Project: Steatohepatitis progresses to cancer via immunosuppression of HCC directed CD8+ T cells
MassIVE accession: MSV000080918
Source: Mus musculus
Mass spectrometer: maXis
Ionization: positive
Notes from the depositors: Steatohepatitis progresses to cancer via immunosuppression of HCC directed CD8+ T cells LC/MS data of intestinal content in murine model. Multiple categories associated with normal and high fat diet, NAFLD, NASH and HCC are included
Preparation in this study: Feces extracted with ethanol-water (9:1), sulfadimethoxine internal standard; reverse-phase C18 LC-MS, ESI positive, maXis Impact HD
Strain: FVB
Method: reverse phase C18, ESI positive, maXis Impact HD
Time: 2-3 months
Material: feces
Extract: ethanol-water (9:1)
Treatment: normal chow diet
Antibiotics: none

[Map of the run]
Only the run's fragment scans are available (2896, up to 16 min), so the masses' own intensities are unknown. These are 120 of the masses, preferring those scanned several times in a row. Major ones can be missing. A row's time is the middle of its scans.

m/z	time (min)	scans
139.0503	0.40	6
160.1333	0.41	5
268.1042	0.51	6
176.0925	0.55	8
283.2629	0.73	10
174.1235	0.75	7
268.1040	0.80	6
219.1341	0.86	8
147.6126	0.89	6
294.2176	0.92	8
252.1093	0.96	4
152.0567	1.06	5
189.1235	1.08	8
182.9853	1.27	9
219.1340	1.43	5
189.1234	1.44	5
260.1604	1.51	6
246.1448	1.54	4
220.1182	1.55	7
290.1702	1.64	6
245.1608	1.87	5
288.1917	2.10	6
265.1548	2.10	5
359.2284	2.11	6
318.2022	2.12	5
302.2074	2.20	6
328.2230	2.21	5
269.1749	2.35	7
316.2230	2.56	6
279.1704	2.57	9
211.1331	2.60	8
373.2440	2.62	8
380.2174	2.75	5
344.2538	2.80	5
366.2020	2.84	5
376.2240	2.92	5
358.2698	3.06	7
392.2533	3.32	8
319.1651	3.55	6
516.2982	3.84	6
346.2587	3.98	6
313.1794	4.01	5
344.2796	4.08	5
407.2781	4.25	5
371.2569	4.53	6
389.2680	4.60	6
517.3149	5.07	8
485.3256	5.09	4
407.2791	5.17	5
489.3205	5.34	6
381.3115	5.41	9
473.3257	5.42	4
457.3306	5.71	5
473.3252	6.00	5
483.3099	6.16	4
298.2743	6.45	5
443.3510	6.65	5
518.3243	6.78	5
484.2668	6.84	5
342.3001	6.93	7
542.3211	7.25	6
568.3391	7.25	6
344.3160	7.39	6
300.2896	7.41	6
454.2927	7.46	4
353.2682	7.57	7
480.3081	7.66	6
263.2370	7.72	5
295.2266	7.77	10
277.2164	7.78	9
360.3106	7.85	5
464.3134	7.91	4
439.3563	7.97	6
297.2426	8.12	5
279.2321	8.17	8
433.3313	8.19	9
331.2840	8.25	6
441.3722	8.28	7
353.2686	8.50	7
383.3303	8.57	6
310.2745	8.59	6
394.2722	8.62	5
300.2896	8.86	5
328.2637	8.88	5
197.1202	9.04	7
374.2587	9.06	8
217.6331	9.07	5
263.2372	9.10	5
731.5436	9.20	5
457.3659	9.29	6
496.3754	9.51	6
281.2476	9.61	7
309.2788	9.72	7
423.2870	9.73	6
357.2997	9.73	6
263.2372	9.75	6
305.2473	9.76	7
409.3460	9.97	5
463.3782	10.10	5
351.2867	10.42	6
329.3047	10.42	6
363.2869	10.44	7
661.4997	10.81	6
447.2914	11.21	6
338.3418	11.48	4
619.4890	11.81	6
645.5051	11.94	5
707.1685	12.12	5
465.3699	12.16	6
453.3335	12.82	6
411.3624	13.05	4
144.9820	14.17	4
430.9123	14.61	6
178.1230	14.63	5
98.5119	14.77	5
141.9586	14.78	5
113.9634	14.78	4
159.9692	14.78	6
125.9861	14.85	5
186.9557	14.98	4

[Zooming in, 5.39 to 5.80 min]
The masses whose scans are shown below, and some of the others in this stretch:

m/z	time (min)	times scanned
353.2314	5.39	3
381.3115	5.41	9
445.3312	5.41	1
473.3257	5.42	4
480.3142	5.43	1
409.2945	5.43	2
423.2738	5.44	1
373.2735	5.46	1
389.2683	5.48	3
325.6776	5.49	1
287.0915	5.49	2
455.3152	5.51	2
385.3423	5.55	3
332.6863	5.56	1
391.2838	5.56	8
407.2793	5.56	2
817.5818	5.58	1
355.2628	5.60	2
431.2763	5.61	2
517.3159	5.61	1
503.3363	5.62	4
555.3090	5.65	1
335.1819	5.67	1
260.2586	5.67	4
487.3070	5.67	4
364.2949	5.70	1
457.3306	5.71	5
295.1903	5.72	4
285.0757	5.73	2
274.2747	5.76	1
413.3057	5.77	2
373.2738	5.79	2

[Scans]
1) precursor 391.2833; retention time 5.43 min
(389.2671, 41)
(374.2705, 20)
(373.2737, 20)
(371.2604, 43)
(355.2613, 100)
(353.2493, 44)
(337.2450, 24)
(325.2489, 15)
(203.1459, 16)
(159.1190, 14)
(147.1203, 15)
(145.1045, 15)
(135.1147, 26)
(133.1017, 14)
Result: Composition C24H39O4+; not identified further.

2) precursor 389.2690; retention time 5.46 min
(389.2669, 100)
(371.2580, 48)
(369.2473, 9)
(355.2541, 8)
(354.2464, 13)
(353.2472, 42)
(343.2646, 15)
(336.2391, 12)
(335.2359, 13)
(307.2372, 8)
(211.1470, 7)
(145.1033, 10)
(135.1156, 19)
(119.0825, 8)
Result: Composition C24H37O4+; not identified further.

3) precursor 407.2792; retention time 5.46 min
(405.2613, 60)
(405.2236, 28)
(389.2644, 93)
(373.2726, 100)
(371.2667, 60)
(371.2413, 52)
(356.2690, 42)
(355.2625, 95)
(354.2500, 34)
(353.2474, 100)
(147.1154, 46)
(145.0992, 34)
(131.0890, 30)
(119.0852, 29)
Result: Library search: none. No confident formula. Losses from the precursor: 3 H2O to 353.2474. Small ions: 119.0852 C9H11+.

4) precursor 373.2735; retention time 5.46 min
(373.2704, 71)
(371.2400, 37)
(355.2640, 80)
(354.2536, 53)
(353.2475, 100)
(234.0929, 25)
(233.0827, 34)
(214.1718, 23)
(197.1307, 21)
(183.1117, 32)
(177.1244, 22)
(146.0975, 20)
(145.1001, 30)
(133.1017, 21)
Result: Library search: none. Candidate ion formulas, none certain: C24H37O3+ 0.87. Assuming C24H37O3+: peaks explained: 355.2640 C24H35O2+, 133.1017 C10H13+. Losses from the precursor: H2O to 355.2640.

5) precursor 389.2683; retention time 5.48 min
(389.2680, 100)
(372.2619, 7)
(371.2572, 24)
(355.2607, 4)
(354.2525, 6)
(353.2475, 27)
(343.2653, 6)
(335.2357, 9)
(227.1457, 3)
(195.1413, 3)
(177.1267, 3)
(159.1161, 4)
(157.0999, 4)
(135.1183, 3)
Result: Composition C24H37O4+; not identified further. This scan alone may not settle the call. Confidence 0.98.
Chance of each structure: 3,12-Diketocholanic acid, CC(CCC(=O)O)C1CCC2C3CCC4CC(=O)CCC4(C)C3CC(=O)C12C as [M+H]+ (14%); 3beta-Hydroxy-7-oxochol-5-en-24-oic Acid, CC(CCC(=O)O)C1CCC2C3C(=O)C=C4CC(O)CCC4(C)C3CCC12C as [M+H]+ (8%); 3beta-Hydroxy-11-oxo-5beta-chol-8-en-24-oic Acid, CC(CCC(=O)O)C1CCC2C3=C(C(=O)CC21C)C1(C)CCC(O)CC1CC3 as [M+H]+ (7%); 3,6-Diketocholanic acid, CC(CCC(=O)O)C1CCC2C3CC(=O)C4CC(=O)CCC4(C)C3CCC12C as [M+H]+ (4%); CC(CCC(=O)O)C1CCC2C3C(O)C(=O)C4CC(O)CCC4(C)C3CCC12C as [M+H-H2O]+ (4%); not listed (63%)
Peak assignments: 389.2680 precursor; 371.2572 C24H35O3+; 353.2475 C24H33O2+; 335.2357 C24H31O+; 177.1267 C12H17O+; 159.1161 C12H15+

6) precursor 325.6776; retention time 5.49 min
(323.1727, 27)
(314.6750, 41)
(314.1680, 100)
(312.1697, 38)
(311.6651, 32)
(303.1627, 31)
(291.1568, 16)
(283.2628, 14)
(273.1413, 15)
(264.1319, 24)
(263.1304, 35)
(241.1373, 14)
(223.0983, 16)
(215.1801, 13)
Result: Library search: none. No confident formula.

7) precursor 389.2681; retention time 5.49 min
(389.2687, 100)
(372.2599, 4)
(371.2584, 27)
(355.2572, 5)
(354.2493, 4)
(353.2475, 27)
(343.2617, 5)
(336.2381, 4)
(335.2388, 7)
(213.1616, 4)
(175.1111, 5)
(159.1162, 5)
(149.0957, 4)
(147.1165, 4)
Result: Composition C24H37O4+; not identified further. Confidence 1.00. Class: Steroids and steroid derivatives.
Peak assignments: 389.2687 precursor; 371.2584 C24H35O3+; 353.2475 C24H33O2+; 343.2617 C23H35O2+; 335.2388 C24H31O+; 175.1111 C12H15O+; 159.1162 C12H15+; 149.0957 C10H13O+; 147.1165 C11H15+

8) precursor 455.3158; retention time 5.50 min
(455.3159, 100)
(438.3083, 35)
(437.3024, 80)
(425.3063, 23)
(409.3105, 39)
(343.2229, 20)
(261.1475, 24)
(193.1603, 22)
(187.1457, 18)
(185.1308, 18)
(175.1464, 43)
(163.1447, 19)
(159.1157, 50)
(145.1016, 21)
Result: Composition C29H43O4+; not identified further. This scan alone may not settle the call.

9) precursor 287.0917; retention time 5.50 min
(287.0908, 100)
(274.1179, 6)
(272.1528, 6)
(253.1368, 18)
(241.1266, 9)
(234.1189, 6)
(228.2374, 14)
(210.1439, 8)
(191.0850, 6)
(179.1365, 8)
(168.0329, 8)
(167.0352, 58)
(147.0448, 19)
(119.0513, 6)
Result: Composition C16H15O5+; not identified further.

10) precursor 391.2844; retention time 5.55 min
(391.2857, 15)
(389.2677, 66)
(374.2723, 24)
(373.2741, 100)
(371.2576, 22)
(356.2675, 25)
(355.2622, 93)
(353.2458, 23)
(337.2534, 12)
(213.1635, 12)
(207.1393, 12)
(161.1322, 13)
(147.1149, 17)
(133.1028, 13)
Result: Composition C24H39O4+; not identified further. Confidence 1.00.
Chance of each structure: 3beta-Hydroxy-11-oxo-5beta-cholan-24-oic Acid, CC(CCC(=O)O)C1CCC2C3CCC4CC(O)CCC4(C)C3C(=O)CC12C as [M+H]+ (6%); cholic acid, CC(CCC(=O)O)C1CCC2C3C(O)CC4CC(O)CCC4(C)C3CC(O)C12C as [M+H-H2O]+ (4%); 3a,7k-chenodeoxy-cholic-acid, CC(CCC(=O)O)C1CCC2C3C(=O)CC4CC(O)CCC4(C)C3CCC12C as [M+H]+ (4%); not listed (86%)
Peak assignments: 391.2857 precursor; 373.2741 C24H37O3+; 355.2622 C24H35O2+; 337.2534 C24H33O+; 213.1635 C16H21+; 161.1322 C12H17+

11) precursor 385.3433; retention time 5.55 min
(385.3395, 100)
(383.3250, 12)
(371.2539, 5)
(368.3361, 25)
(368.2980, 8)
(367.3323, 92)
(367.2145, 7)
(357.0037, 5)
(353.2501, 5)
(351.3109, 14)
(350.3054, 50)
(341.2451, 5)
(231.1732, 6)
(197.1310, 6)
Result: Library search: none. Candidate ion formulas, none certain: C22H45N2O3+ 0.76. The first would be C22H44N2O3 as [M+H]+. Assuming C22H45N2O3+: assigned ions: 367.3323 C22H43N2O2+, 350.3054 C22H40NO2+. Losses from the precursor: H2O to 367.3323, H2O + NH3 to 350.3054.

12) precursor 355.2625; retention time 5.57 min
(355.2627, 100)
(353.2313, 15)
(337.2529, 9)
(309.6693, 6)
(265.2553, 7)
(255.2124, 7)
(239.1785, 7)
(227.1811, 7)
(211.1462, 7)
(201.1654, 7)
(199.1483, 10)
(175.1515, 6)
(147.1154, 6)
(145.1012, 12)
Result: Composition C24H35O2+; not identified further. May be an in-source fragment.

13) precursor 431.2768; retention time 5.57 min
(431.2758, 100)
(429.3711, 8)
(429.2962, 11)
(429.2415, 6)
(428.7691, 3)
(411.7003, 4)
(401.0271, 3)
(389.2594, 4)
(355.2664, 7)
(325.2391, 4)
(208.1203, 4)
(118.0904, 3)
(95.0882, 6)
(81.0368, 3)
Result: Composition C24H40NaO5+; not identified further. This scan alone may not settle the call.

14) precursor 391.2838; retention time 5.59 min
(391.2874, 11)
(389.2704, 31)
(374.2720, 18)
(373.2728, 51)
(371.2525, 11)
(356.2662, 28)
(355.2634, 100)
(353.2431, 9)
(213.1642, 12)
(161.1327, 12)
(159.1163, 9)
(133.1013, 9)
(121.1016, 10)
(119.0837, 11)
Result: Composition C24H39O4+; not identified further. Confidence 1.00.
Chance of each structure: 3beta-Hydroxy-11-oxo-5beta-cholan-24-oic Acid, CC(CCC(=O)O)C1CCC2C3CCC4CC(O)CCC4(C)C3C(=O)CC12C as [M+H]+ (6%); cholic acid, CC(CCC(=O)O)C1CCC2C3C(O)CC4CC(O)CCC4(C)C3CC(O)C12C as [M+H-H2O]+ (4%); 3a,7k-chenodeoxy-cholic-acid, CC(CCC(=O)O)C1CCC2C3C(=O)CC4CC(O)CCC4(C)C3CCC12C as [M+H]+ (4%); not listed (86%)
Peak assignments: 391.2874 precursor; 373.2728 C24H37O3+; 355.2634 C24H35O2+; 213.1642 C16H21+; 161.1327 C12H17+; 159.1163 C12H15+; 133.1013 C10H13+; 121.1016 C9H13+

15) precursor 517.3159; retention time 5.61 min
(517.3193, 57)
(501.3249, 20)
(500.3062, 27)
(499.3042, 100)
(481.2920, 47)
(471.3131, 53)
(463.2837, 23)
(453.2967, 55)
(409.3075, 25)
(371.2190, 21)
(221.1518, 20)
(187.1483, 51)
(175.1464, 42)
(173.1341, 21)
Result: Composition C30H45O7+; not identified further. This scan alone may not settle the call.

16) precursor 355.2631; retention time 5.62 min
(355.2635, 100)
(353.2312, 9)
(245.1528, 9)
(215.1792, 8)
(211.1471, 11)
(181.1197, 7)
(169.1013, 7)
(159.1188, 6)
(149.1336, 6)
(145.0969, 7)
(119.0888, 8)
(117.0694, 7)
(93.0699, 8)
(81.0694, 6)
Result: Tentative composition C24H35O2+.

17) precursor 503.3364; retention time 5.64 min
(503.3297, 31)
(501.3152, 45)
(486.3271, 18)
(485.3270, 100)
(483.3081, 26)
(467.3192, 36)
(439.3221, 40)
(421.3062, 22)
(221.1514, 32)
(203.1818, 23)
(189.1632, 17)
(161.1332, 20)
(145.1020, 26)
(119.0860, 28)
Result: Ion C30H47O6+, likely [M+H]+ of C30H46O6; structure open.

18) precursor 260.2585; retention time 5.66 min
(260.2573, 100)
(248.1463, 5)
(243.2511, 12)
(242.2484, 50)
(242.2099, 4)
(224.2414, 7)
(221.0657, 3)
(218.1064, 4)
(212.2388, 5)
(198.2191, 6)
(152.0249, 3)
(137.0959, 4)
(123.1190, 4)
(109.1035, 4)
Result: Tentative composition C15H34NO2+. This scan alone may not settle the call. Confidence 0.82.
Peak assignments: 260.2573 precursor; 242.2484 C15H32NO+

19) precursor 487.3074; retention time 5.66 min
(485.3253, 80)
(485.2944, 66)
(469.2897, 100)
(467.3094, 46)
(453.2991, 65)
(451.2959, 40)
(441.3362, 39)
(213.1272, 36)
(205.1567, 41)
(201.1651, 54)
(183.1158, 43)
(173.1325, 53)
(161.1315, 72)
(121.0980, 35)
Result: Composition C29H43O6+; not identified further. This scan alone may not settle the call.

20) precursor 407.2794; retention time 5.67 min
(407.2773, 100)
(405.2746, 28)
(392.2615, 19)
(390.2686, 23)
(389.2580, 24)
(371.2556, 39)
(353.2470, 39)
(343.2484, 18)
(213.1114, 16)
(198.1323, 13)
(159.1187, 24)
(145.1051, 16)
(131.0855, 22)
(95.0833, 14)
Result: Ion C24H39O5+, likely [M+H]+ of C24H38O5; structure open.

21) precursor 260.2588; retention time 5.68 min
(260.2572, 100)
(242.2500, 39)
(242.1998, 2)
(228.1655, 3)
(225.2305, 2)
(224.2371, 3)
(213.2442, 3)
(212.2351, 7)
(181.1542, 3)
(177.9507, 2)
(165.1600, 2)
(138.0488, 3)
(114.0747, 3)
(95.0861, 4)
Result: Tentative composition C15H34NO2+. This scan alone may not settle the call.

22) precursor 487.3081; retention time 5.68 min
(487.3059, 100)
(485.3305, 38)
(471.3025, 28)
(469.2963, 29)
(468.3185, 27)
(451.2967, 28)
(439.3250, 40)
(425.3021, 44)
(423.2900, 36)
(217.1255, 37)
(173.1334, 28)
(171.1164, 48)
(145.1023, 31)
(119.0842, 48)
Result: Composition C29H43O6+; not identified further. This scan alone may not settle the call.

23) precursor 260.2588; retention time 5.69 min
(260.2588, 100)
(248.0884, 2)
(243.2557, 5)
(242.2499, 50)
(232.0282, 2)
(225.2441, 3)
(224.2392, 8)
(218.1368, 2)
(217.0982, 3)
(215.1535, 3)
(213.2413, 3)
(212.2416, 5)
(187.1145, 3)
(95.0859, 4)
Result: Tentative composition C15H34NO2+. This scan alone may not settle the call.

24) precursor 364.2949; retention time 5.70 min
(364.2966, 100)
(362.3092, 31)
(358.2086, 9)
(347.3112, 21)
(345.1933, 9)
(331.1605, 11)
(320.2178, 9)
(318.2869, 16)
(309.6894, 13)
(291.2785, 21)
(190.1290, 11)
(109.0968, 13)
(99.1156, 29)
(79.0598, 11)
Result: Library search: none. No confident formula.

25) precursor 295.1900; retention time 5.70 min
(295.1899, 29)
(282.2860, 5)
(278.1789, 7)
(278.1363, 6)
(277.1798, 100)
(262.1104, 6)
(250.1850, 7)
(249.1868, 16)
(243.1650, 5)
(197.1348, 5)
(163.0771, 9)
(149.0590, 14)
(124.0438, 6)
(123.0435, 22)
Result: Ion C17H27O4+, likely [M+H]+ of C17H26O4; structure open. Confidence 0.82.
Peak assignments: 295.1899 precursor; 277.1798 C17H25O3+; 149.0590 C9H9O2+; 123.0435 C7H7O2+

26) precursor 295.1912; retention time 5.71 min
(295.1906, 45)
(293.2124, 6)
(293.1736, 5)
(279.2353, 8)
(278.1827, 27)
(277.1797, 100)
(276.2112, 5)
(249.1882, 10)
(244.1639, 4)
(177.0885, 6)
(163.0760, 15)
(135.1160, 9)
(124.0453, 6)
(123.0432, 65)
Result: Ion C17H27O4+, likely [M+H]+ of C17H26O4; structure open. Confidence 0.82.
Chance of each structure for C17H26O4 [M+H]+: 2-decyl-4,6-dihydroxybenzoic acid, CCCCCCCCCCc1cc(O)cc(O)c1C(=O)O (14%); not listed (86%)
Peak assignments: 295.1906 precursor; 277.1797 C17H25O3+; 163.0760 C10H11O2+; 135.1160 C10H15+; 123.0432 C7H7O2+

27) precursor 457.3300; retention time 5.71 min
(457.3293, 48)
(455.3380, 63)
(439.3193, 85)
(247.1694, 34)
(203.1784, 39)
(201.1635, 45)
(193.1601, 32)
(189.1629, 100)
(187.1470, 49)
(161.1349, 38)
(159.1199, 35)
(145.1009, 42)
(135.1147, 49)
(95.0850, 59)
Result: Composition C29H45O4+; not identified further.

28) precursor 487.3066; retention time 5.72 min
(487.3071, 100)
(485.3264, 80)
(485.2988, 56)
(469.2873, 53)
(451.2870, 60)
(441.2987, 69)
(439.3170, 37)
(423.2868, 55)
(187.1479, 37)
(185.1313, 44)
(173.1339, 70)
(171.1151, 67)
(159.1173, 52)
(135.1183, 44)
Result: Tentative composition C29H43O6+.

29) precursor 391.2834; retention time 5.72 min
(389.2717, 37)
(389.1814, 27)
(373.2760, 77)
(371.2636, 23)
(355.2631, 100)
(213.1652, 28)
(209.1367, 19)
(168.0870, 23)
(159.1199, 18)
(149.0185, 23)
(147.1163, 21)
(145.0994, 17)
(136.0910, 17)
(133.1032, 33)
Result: Composition C24H39O4+; not identified further. Much of the strong signal is not assigned to this ion.

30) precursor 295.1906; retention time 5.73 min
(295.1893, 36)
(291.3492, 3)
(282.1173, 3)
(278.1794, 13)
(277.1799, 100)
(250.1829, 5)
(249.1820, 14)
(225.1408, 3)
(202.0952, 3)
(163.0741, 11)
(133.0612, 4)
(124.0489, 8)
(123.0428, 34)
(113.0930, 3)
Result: Ion C17H27O4+, likely [M+H]+ of C17H26O4; structure open. Confidence 0.79.
Peak assignments: 295.1893 precursor; 277.1799 C17H25O3+

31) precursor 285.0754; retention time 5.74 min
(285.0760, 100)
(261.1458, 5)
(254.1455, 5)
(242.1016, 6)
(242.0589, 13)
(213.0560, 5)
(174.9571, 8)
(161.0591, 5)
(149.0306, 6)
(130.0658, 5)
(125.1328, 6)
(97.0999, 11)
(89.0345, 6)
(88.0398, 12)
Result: Tentative composition C16H13O5+.

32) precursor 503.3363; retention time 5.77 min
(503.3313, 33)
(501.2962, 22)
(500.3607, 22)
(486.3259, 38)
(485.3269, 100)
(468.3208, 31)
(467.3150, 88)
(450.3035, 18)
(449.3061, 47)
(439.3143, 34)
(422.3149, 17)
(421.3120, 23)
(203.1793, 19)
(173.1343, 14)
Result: Composition C30H47O6+; not identified further. This scan alone may not settle the call. Confidence 0.96.
Peak assignments: 503.3313 precursor; 485.3269 C30H45O5+; 467.3150 C30H43O4+; 449.3061 C30H41O3+; 421.3120 C29H41O2+; 203.1793 C15H23+

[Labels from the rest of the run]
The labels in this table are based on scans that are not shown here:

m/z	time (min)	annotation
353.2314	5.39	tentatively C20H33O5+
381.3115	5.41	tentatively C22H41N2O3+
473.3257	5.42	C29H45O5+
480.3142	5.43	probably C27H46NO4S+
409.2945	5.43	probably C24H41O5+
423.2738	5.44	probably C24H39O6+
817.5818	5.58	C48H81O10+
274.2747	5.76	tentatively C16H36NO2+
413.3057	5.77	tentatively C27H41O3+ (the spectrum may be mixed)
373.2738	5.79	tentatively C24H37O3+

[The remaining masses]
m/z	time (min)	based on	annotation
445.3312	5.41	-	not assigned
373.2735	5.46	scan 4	not assigned
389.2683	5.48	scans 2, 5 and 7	probably C24H37O4+
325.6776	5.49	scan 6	not assigned
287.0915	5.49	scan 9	probably C16H15O5+
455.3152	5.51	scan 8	probably C29H43O4+
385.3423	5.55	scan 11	not assigned
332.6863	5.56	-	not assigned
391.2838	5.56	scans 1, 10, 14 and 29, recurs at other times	probably C24H39O4+ (perhaps background, or a peak's tail)
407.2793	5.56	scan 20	probably C24H38O5 [M+H]+
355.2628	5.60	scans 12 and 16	probably C24H35O2+
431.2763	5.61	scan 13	probably C24H40NaO5+
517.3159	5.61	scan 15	probably C30H45O7+
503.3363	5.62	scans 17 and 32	probably C30H46O6 [M+H]+
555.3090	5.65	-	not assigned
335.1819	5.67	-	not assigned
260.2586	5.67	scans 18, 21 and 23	tentatively C15H34NO2+
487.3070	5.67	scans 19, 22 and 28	probably C29H43O6+
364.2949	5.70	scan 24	not assigned
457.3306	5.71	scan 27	probably C29H45O4+
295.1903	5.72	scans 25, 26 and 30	probably C17H26O4 [M+H]+
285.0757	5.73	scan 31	tentatively C16H13O5+